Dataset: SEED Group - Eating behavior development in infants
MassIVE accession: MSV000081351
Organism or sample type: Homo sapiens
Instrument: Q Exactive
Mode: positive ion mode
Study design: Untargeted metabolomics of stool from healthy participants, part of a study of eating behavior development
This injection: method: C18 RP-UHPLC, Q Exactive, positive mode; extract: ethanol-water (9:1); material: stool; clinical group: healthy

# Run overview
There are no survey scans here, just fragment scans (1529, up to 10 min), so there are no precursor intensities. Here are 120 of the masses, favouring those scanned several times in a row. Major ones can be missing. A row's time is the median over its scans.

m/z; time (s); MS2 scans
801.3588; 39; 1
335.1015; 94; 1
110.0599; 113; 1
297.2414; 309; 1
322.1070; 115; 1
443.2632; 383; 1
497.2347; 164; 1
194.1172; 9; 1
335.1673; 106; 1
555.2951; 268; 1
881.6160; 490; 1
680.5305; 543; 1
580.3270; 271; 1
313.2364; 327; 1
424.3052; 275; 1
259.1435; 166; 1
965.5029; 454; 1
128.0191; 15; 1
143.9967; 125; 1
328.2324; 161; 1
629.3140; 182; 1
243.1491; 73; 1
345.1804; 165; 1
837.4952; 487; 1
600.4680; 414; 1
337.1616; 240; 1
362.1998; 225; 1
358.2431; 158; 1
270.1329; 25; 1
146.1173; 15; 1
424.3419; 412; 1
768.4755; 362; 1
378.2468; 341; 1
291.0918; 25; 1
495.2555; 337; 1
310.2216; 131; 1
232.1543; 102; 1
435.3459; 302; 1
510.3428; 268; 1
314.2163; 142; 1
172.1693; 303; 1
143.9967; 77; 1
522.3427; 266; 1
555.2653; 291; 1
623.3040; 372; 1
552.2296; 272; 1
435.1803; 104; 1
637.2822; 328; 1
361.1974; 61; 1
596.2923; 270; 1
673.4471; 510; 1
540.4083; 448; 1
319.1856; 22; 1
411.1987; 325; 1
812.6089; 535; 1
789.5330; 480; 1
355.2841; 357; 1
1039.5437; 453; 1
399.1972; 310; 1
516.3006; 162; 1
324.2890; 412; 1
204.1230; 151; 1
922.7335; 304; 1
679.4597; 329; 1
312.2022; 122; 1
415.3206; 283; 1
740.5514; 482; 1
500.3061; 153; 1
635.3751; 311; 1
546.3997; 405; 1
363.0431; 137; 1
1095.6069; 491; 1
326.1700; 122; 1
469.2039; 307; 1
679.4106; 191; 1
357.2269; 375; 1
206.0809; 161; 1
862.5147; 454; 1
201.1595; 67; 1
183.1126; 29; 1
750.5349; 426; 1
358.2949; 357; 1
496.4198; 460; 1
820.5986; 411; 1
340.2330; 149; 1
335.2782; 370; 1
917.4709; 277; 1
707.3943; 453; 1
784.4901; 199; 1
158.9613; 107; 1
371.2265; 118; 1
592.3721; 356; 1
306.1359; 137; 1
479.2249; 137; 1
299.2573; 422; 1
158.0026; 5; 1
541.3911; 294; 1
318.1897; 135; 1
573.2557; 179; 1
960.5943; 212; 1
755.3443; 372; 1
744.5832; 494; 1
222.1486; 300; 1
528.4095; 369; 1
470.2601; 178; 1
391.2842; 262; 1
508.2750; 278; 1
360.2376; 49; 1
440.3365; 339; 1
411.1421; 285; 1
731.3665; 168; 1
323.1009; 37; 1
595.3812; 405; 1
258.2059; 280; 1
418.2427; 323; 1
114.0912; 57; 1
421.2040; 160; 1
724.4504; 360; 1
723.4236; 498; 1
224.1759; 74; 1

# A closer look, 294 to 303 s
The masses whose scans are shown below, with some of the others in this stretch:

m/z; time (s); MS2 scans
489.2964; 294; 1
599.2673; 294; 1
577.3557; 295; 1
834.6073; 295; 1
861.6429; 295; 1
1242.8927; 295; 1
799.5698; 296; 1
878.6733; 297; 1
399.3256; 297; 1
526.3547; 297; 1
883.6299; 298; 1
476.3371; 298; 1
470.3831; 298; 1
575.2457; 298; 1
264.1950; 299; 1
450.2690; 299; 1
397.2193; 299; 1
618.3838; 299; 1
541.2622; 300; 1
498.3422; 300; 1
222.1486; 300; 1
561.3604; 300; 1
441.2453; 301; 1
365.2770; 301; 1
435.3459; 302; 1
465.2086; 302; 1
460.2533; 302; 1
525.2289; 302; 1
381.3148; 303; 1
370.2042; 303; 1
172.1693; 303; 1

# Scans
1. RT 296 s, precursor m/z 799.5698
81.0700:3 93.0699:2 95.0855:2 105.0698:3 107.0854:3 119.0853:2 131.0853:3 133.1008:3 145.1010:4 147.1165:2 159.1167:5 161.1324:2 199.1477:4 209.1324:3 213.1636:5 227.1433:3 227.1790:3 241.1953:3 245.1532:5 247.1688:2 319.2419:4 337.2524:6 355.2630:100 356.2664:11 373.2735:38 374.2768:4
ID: Best ion formula, uncertain: C48H79O9+. This ion alone may not settle the call. Estimated probability 0.90.
Fragment ions: m/z 373.2735 C24H37O3+ | m/z 355.2630 C24H35O2+ | m/z 337.2524 C24H33O+ | m/z 319.2419 C24H31+ | m/z 245.1532 C16H21O2+ | m/z 213.1636 C16H21+ | m/z 159.1167 C12H15+

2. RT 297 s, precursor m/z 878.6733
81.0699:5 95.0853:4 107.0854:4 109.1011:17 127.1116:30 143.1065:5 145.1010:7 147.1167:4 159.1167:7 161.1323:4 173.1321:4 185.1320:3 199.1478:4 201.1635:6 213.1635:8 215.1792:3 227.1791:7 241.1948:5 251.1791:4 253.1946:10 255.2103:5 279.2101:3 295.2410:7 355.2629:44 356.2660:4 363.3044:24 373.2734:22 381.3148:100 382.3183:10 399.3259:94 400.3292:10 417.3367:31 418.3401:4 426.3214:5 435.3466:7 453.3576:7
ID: Best ion formula, uncertain: C52H93O10+. The selected precursor is its M+1 isotope peak. Estimated probability 0.69.

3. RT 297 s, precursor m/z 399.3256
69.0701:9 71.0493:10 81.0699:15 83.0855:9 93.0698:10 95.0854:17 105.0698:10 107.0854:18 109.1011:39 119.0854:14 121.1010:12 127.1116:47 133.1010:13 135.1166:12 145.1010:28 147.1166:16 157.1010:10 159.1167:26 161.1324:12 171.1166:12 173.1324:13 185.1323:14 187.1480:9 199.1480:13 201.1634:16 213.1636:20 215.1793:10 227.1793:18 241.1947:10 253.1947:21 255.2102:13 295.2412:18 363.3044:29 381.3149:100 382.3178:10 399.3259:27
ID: The ion is C27H43O2+. Estimated probability 1.00. Class: Steroids and steroid derivatives.
Fragment ions: m/z 399.3259 C27H43O2+ precursor | m/z 381.3149 C27H41O+ (H2O lost) | m/z 363.3044 C27H39+ (2 H2O lost) | m/z 295.2412 C22H31+ (C5H12O2 lost) | m/z 255.2102 C19H27+ (C8H16O2 lost) | m/z 253.1947 C19H25+ (C8H18O2 lost) | m/z 241.1947 C18H25+ (C9H18O2 lost) | m/z 227.1793 C17H23+ (C10H20O2 lost) | m/z 215.1793 C16H23+ (C11H20O2 lost) | m/z 213.1636 C16H21+ (C11H22O2 lost) | m/z 201.1634 C15H21+ (C12H22O2 lost) | m/z 199.1480 C15H19+ | m/z 187.1480 C14H19+ | m/z 185.1323 C14H17+ | m/z 173.1324 C13H17+ | m/z 171.1166 C13H15+ | m/z 161.1324 C12H17+ | m/z 159.1167 C12H15+ | m/z 157.1010 C12H13+ | m/z 147.1166 C11H15+ | m/z 145.1010 C11H13+ | m/z 135.1166 C10H15+ | m/z 127.1116 C8H15O+ | m/z 121.1010 C9H13+ | m/z 119.0854 C9H11+ | m/z 109.1011 C8H13+ | m/z 107.0854 C8H11+ | m/z 105.0698 C8H9+ | m/z 95.0854 C7H11+ | m/z 93.0698 C7H9+ | m/z 83.0855 C6H11+ | m/z 81.0699 C6H9+ | m/z 71.0493 C4H7O+ | m/z 69.0701 C5H9+

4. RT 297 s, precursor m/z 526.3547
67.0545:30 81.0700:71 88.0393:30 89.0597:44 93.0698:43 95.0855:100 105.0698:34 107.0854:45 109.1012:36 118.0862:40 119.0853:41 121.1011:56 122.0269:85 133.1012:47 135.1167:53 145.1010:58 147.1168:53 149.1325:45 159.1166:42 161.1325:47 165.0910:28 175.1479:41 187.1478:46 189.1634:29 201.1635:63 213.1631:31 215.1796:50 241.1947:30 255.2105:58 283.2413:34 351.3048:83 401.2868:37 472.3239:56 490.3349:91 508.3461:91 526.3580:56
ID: The ion is C29H52NO5S+. Estimated probability 1.00. Class: Steroids and steroid derivatives.
Fragment ions: m/z 526.3580 C29H52NO5S+ precursor | m/z 508.3461 C29H50NO4S+ (H2O lost) | m/z 490.3349 C29H48NO3S+ (2 H2O lost) | m/z 472.3239 C29H46NO2S+ (3 H2O lost) | m/z 401.2868 C26H41OS+ | m/z 351.3048 C26H39+ | m/z 283.2413 C21H31+ | m/z 255.2105 C19H27+ | m/z 241.1947 C18H25+ | m/z 215.1796 C16H23+ | m/z 213.1631 C16H21+ | m/z 201.1635 C15H21+ | m/z 189.1634 C14H21+ | m/z 187.1478 C14H19+ | m/z 175.1479 C13H19+ | m/z 165.0910 C10H13O2+ | m/z 161.1325 C12H17+ | m/z 159.1166 C12H15+ | m/z 149.1325 C11H17+ | m/z 147.1168 C11H15+ | m/z 145.1010 C11H13+ | m/z 135.1167 C10H15+ | m/z 122.0269 C3H8NO2S+ | m/z 121.1011 C9H13+ | m/z 119.0853 C9H11+ | m/z 118.0862 C5H12NO2+ | m/z 109.1012 C8H13+ | m/z 107.0854 C8H11+ | m/z 105.0698 C8H9+ | m/z 95.0855 C7H11+ | m/z 93.0698 C7H9+ | m/z 88.0393 C3H6NO2+ | m/z 81.0700 C6H9+ | m/z 67.0545 C5H7+

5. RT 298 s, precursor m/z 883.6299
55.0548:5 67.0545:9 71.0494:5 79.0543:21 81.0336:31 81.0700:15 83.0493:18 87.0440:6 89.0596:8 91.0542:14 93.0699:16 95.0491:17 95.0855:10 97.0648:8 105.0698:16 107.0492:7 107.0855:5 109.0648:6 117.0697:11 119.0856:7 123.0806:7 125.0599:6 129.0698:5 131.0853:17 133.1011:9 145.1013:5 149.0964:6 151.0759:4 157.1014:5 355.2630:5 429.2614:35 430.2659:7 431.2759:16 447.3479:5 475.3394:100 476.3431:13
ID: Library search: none. No formula scored well. Small ions: 157.1014 C12H13+, 149.0964 C10H13O+, 131.0853 C10H11+, 129.0698 C10H9+, 125.0599 C7H9O2+, 123.0806 C8H11O+, 119.0856 C9H11+, 117.0697 C9H9+, 109.0648 C7H9O+, 107.0855 C8H11+, 107.0492 C7H7O+, 105.0698 C8H9+, 97.0648 C6H9O+, 95.0855 C7H11+, 95.0491 C6H7O+, 93.0699 C7H9+, 91.0542 C7H7+, 89.0596 C4H9O2+, 87.0440 C4H7O2+, 83.0493 C5H7O+, 81.0700 C6H9+, 81.0336 C5H5O+, 79.0543 C6H7+, 67.0545 C5H7+.

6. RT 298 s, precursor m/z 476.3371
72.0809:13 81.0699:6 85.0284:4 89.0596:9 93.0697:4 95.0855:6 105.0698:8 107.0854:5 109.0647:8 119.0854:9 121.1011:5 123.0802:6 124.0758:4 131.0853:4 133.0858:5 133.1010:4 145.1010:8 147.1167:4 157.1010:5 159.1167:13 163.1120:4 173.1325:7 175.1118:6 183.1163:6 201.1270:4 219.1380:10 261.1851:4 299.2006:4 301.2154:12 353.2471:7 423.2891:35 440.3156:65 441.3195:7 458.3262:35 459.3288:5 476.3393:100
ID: Best ion formula, uncertain: C28H46NO5+. Estimated probability 0.76.
Fragment ions: m/z 476.3393 C28H46NO5+ precursor | m/z 458.3262 C28H44NO4+ (H2O lost) | m/z 440.3156 C28H42NO3+ (2 H2O lost) | m/z 423.2891 C28H39O3+ (2 H2O + NH3 lost) | m/z 301.2154 C20H29O2+ (C8H17NO3 lost) | m/z 299.2006 C20H27O2+ (C8H19NO3 lost) | m/z 261.1851 C17H25O2+ | m/z 219.1380 C14H19O2+ | m/z 201.1270 C14H17O+ | m/z 183.1163 C14H15+ | m/z 175.1118 C12H15O+ | m/z 173.1325 C13H17+ | m/z 163.1120 C11H15O+ | m/z 159.1167 C12H15+ | m/z 157.1010 C12H13+ | m/z 147.1167 C11H15+ | m/z 145.1010 C11H13+ | m/z 131.0853 C10H11+ | m/z 124.0758 C7H10NO+ | m/z 123.0802 C8H11O+ | m/z 121.1011 C9H13+ | m/z 119.0854 C9H11+ | m/z 109.0647 C7H9O+ | m/z 107.0854 C8H11+ | m/z 105.0698 C8H9+ | m/z 95.0855 C7H11+ | m/z 93.0697 C7H9+ | m/z 85.0284 C4H5O2+ | m/z 81.0699 C6H9+ | m/z 72.0809 C4H10N+

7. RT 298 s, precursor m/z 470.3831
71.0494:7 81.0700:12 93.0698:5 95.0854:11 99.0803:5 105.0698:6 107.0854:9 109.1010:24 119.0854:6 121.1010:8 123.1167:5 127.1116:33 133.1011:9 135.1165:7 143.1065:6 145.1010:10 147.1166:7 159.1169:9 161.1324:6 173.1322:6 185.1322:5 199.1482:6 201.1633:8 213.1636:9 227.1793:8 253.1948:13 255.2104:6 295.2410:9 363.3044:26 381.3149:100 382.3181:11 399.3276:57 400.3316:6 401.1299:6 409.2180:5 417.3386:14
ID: C27H52NO5+; most likely C27H48O5 as [M+NH4]+. No structure assigned. Estimated probability 0.98. Class: Steroids and steroid derivatives.
Chance of each structure for C27H48O5 [M+NH4]+: 5beta-Bufol, CC(CCCC(C)(O)CO)C1CCC2C3C(O)CC4CC(O)CCC4(C)C3CC(O)C12C 0.08 | 5b-Cholestane-3a,7a,12a,24,25-pentol, CC(CCC(O)C(C)(C)O)C1CCC2C3C(O)CC4CC(O)CCC4(C)C3CC(O)C12C 0.07 | 5alpha-cholestan-3beta,6alpha,8beta,15alpha,24S-triol, CC(C)C(O)CCC(C)C1CC(O)C2C1(C)CCC1C3(C)CCC(O)CC3C(O)CC12O 0.04 | something else 0.81
Fragment ions: m/z 381.3149 C27H41O+ | m/z 255.2104 C19H27+ | m/z 253.1948 C19H25+ | m/z 227.1793 C17H23+ | m/z 213.1636 C16H21+ | m/z 201.1633 C15H21+ | m/z 199.1482 C15H19+ | m/z 185.1322 C14H17+ | m/z 173.1322 C13H17+ | m/z 161.1324 C12H17+ | m/z 159.1169 C12H15+ | m/z 147.1166 C11H15+ | m/z 145.1010 C11H13+ | m/z 143.1065 C8H15O2+ | m/z 135.1165 C10H15+ | m/z 127.1116 C8H15O+ | m/z 123.1167 C9H15+ | m/z 121.1010 C9H13+ | m/z 119.0854 C9H11+ | m/z 109.1010 C8H13+ | m/z 107.0854 C8H11+ | m/z 105.0698 C8H9+ | m/z 99.0803 C6H11O+ | m/z 95.0854 C7H11+ | m/z 93.0698 C7H9+ | m/z 81.0700 C6H9+ | m/z 71.0494 C4H7O+

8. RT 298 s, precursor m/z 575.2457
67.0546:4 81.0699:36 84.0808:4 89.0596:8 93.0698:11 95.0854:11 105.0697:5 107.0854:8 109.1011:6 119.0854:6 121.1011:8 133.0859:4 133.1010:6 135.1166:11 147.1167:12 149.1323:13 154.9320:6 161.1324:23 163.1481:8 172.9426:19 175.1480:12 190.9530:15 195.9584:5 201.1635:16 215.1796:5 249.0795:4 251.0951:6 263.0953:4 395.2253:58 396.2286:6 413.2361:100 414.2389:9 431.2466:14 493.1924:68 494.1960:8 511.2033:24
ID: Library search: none. No formula scored well. Small ions: 163.1481 C12H19+, 161.1324 C12H17+, 149.1323 C11H17+, 147.1167 C11H15+, 135.1166 C10H15+, 121.1011 C9H13+, 119.0854 C9H11+, 109.1011 C8H13+, 107.0854 C8H11+, 105.0697 C8H9+, 95.0854 C7H11+, 93.0698 C7H9+, 89.0596 C4H9O2+, 81.0699 C6H9+.

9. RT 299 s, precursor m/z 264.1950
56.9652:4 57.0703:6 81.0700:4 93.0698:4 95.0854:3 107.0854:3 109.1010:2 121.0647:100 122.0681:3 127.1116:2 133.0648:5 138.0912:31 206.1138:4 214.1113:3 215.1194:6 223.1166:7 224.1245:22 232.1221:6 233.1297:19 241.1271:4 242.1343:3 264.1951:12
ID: Likely N-[2-(4-hydroxyphenyl)ethyl]octanamide, CCCCCCCC(=O)NCCc1ccc(O)cc1 (C16H25NO2, [M+H]+). Estimated probability 0.78. Class: Phenols.
Chance of each structure for C16H25NO2 [M+H]+: N-[2-(4-hydroxyphenyl)ethyl]octanamide, CCCCCCCC(=O)NCCc1ccc(O)cc1 0.78 | something else 0.22
Fragment ions: m/z 264.1951 C16H26NO2+ precursor | m/z 138.0912 C8H12NO+ (C8H14O lost) | m/z 133.0648 C9H9O+ (C7H17NO lost) | m/z 121.0647 C8H9O+ (C8H17NO lost) | m/z 57.0703 C4H9+ (piece *CCCC)

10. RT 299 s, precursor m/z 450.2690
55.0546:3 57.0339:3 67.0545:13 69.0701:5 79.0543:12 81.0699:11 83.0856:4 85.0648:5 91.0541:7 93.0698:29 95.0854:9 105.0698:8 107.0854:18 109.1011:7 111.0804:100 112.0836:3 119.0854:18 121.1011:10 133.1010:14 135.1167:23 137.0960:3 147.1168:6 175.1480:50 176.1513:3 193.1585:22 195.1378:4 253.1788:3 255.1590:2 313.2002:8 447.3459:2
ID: C21H40NO9+; most likely C21H36O9 as [M+NH4]+. No structure assigned. Estimated probability 0.98. Class: Carboxylic acids and derivatives.
Fragment ions: m/z 313.2002 C17H29O5+ (C4H11NO4 lost) | m/z 195.1378 C12H19O2+ | m/z 193.1585 C13H21O+ | m/z 175.1480 C13H19+ | m/z 147.1168 C11H15+ | m/z 135.1167 C10H15+ | m/z 121.1011 C9H13+ | m/z 119.0854 C9H11+ | m/z 111.0804 C7H11O+ | m/z 109.1011 C8H13+ | m/z 107.0854 C8H11+ | m/z 105.0698 C8H9+ | m/z 95.0854 C7H11+ | m/z 93.0698 C7H9+ | m/z 91.0541 C7H7+ | m/z 85.0648 C5H9O+ | m/z 83.0856 C6H11+ | m/z 81.0699 C6H9+ | m/z 79.0543 C6H7+ | m/z 69.0701 C5H9+ | m/z 67.0545 C5H7+

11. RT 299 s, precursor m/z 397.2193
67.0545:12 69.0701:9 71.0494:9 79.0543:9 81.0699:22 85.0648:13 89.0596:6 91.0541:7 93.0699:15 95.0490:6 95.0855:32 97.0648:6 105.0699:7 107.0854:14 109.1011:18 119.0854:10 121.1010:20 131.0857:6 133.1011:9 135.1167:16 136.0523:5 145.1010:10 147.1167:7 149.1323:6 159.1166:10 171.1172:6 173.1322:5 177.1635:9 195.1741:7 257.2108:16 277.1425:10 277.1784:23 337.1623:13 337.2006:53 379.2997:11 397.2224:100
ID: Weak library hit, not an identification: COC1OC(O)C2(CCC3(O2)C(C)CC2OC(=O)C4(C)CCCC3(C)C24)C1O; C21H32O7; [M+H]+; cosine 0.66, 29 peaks. Tentative formulas, best first: C19H34NaO7+ 0.16. Small ions: 173.1322 C13H17+, 171.1172 C13H15+, 159.1166 C12H15+, 149.1323 C11H17+, 147.1167 C11H15+, 145.1010 C11H13+, 135.1167 C10H15+, 131.0857 C10H11+, 121.1010 C9H13+, 119.0854 C9H11+, 109.1011 C8H13+, 107.0854 C8H11+, 105.0699 C8H9+, 97.0648 C6H9O+, 95.0855 C7H11+, 93.0699 C7H9+, 91.0541 C7H7+, 89.0596 C4H9O2+, 85.0648 C5H9O+, 81.0699 C6H9+, 79.0543 C6H7+, 71.0494 C4H7O+, 69.0701 C5H9+, 67.0545 C5H7+.

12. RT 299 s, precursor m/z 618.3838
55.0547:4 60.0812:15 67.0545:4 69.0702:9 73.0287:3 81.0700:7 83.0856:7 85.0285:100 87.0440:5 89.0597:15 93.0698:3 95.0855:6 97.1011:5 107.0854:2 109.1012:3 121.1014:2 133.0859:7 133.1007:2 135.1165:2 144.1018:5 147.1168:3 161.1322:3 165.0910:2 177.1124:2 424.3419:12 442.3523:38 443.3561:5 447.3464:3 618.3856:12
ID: C31H56NO11+; most likely C31H55NO11 as [M+H]+. No structure assigned. Estimated probability 0.83. Class: Fatty Acyls.
Fragment ions: m/z 618.3856 C31H56NO11+ precursor | m/z 442.3523 C25H48NO5+ (C6H8O6 lost) | m/z 424.3419 C25H46NO4+ (C6H10O7 lost) | m/z 144.1018 C7H14NO2+ | m/z 97.1011 C7H13+ | m/z 95.0855 C7H11+ | m/z 89.0597 C4H9O2+ | m/z 87.0440 C4H7O2+ | m/z 85.0285 C4H5O2+ | m/z 83.0856 C6H11+ | m/z 81.0700 C6H9+ | m/z 69.0702 C5H9+ | m/z 60.0812 C3H10N+

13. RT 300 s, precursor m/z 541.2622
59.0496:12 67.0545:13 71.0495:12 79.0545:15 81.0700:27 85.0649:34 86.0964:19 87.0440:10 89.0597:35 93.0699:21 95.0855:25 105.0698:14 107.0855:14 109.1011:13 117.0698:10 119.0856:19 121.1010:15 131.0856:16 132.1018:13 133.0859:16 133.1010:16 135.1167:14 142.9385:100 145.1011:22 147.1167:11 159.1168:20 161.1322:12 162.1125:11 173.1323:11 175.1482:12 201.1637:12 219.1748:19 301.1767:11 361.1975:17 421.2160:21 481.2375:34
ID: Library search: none. No formula scored well. Losses from the precursor: C6H12O6 to 361.1975. Small ions: 173.1323 C13H17+, 162.1125 C7H16NO3+, 161.1322 C12H17+, 159.1168 C12H15+, 147.1167 C11H15+, 145.1011 C11H13+, 135.1167 C10H15+, 132.1018 C6H14NO2+, 131.0856 C10H11+, 121.1010 C9H13+, 119.0856 C9H11+, 117.0698 C9H9+, 109.1011 C8H13+, 107.0855 C8H11+, 105.0698 C8H9+, 95.0855 C7H11+, 93.0699 C7H9+, 89.0597 C4H9O2+, 87.0440 C4H7O2+, 86.0964 C5H12N+, 85.0649 C5H9O+, 81.0700 C6H9+, 79.0545 C6H7+, 71.0495 C4H7O+, 67.0545 C5H7+, 59.0496 C3H7O+.

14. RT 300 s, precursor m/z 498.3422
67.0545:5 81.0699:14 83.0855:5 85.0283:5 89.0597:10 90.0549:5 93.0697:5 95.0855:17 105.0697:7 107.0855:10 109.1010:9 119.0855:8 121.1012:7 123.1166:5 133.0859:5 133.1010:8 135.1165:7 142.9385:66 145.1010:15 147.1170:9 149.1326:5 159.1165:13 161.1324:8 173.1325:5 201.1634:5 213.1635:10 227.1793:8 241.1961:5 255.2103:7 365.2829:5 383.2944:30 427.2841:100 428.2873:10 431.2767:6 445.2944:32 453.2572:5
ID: C27H48NO7+; most likely C27H44O7 as [M+NH4]+. No structure assigned. Estimated probability 0.89. Class: Steroids and steroid derivatives. A better scan would help confirm this.
Chance of each structure for C27H44O7 [M+NH4]+: CC(CCCC(C(=O)O)C(=O)O)C1CCC2C3C(O)CC4CC(O)CCC4(C)C3CC(O)C12C (in silico) 0.11 | something else 0.89
Fragment ions: m/z 445.2944 C27H41O5+ (2 H2O + NH3 lost) | m/z 431.2767 C26H39O5+ | m/z 427.2841 C27H39O4+ | m/z 383.2944 C26H39O2+ | m/z 365.2829 C26H37O+ | m/z 255.2103 C19H27+ | m/z 241.1961 C18H25+ | m/z 227.1793 C17H23+ | m/z 213.1635 C16H21+ | m/z 201.1634 C15H21+ | m/z 173.1325 C13H17+ | m/z 161.1324 C12H17+ | m/z 159.1165 C12H15+ | m/z 149.1326 C11H17+ | m/z 147.1170 C11H15+ | m/z 145.1010 C11H13+ | m/z 135.1165 C10H15+ | m/z 123.1166 C9H15+ | m/z 121.1012 C9H13+ | m/z 119.0855 C9H11+ | m/z 109.1010 C8H13+ | m/z 107.0855 C8H11+ | m/z 105.0697 C8H9+ | m/z 95.0855 C7H11+ | m/z 93.0697 C7H9+ | m/z 85.0283 C4H5O2+ | m/z 83.0855 C6H11+ | m/z 81.0699 C6H9+ | m/z 67.0545 C5H7+

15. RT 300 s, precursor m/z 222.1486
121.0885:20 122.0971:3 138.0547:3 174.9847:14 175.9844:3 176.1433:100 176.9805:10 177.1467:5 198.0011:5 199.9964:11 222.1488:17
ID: The ion is C13H20NO2+. Estimated probability 1.00. Class: Carboxylic acids and derivatives.
Fragment ions: m/z 222.1488 C13H20NO2+ precursor | m/z 176.1433 C12H18N+ (CH2O2 lost) | m/z 121.0885 C8H11N+•

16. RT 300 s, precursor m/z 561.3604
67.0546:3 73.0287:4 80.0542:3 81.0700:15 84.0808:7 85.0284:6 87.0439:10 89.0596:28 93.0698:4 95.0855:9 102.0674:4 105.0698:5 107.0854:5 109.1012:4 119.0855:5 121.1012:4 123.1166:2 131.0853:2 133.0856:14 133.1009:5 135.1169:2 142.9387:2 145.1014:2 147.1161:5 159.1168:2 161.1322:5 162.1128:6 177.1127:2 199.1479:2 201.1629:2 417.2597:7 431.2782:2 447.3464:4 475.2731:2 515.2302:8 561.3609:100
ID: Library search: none. No formula scored well. Small ions: 162.1128 C7H16NO3+, 161.1322 C12H17+, 159.1168 C12H15+, 147.1161 C11H15+, 145.1014 C11H13+, 135.1169 C10H15+, 131.0853 C10H11+, 123.1166 C9H15+, 121.1012 C9H13+, 119.0855 C9H11+, 109.1012 C8H13+, 107.0854 C8H11+, 105.0698 C8H9+, 95.0855 C7H11+, 93.0698 C7H9+, 89.0596 C4H9O2+, 87.0439 C4H7O2+, 85.0284 C4H5O2+, 84.0808 C5H10N+, 81.0700 C6H9+, 73.0287 C3H5O2+, 67.0546 C5H7+.

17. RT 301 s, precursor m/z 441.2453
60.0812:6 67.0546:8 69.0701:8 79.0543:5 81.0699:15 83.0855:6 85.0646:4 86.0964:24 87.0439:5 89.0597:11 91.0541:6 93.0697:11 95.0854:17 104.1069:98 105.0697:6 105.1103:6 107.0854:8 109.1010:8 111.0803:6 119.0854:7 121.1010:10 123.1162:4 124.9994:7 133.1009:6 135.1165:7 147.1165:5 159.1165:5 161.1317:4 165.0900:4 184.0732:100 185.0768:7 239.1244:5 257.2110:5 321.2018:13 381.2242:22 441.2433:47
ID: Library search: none. No formula scored well. Losses from the precursor: C2H4O2 to 381.2242. Small ions: 159.1165 C12H15+, 135.1165 C10H15+, 121.1010 C9H13+, 119.0854 C9H11+, 109.1010 C8H13+, 107.0854 C8H11+, 105.0697 C8H9+, 104.1069 C5H14NO+, 95.0854 C7H11+, 93.0697 C7H9+, 91.0541 C7H7+, 89.0597 C4H9O2+, 86.0964 C5H12N+, 83.0855 C6H11+, 81.0699 C6H9+, 79.0543 C6H7+, 69.0701 C5H9+, 67.0546 C5H7+, 60.0812 C3H10N+.

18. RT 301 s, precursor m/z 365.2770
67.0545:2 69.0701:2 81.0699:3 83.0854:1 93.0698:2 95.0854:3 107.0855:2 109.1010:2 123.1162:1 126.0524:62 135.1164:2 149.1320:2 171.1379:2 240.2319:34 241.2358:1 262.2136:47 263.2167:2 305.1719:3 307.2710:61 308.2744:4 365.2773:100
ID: Lauramidopropyl betaine, CCCCCCCCCCCC(=O)NCCC[N+](C)(C)CC(=O)[O-] or a close isomer (C19H38N2O3, [M+Na]+). Estimated probability 0.92. Class: Carboxylic acids and derivatives.
Fragment ions: m/z 365.2773 C19H38N2NaO3+ precursor | m/z 307.2710 C17H36N2NaO+ (C2H2O2 lost) | m/z 262.2136 C15H29NNaO+ (C4H9NO2 lost) | m/z 240.2319 C15H30NO+ (C4H8NNaO2 lost) | m/z 126.0524 C4H9NNaO2+ | m/z 95.0854 C7H11+ | m/z 81.0699 C6H9+

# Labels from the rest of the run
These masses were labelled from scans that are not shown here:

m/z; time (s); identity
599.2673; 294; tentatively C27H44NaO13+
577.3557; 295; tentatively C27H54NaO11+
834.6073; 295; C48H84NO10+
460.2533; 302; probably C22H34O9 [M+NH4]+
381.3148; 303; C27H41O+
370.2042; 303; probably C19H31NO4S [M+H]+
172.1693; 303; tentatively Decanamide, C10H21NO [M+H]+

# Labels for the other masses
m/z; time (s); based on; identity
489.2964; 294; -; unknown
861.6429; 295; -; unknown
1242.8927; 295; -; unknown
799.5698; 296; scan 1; tentatively C48H79O9+
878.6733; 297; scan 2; perhaps an isotope peak of C52H93O10+
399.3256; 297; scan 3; C27H43O2+
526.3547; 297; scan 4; C29H52NO5S+
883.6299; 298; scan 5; unknown
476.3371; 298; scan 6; tentatively C28H46NO5+
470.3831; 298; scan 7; probably C27H48O5 [M+NH4]+
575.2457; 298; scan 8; unknown
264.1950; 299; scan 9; likely N-[2-(4-hydroxyphenyl)ethyl]octanamide, C16H25NO2 [M+H]+
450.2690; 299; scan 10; probably C21H36O9 [M+NH4]+
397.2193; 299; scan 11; unknown
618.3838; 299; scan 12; probably C31H55NO11 [M+H]+
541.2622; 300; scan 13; unknown
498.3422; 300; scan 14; probably C27H44O7 [M+NH4]+
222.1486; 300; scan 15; C13H20NO2+
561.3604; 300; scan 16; unknown
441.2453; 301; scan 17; unknown
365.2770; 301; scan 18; Lauramidopropyl betaine or an isomer, C19H38N2O3 [M+Na]+, usually a lab contaminant
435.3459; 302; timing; probably [M+H-H2O]+ of the molecule that gives 470.3831 (C27H48O5)
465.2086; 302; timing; probably [M+Na]+ of the molecule that gives 460.2533 (C22H34O9)
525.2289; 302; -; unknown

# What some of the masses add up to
- At 298 s, 2 masses probably come from one molecule, C27H48O5: 470.3831 [M+NH4]+ and 435.3459 [M+H-H2O]+.
- At 302 s, 2 masses probably come from one molecule, C22H34O9: 460.2533 [M+NH4]+ and 465.2086 [M+Na]+.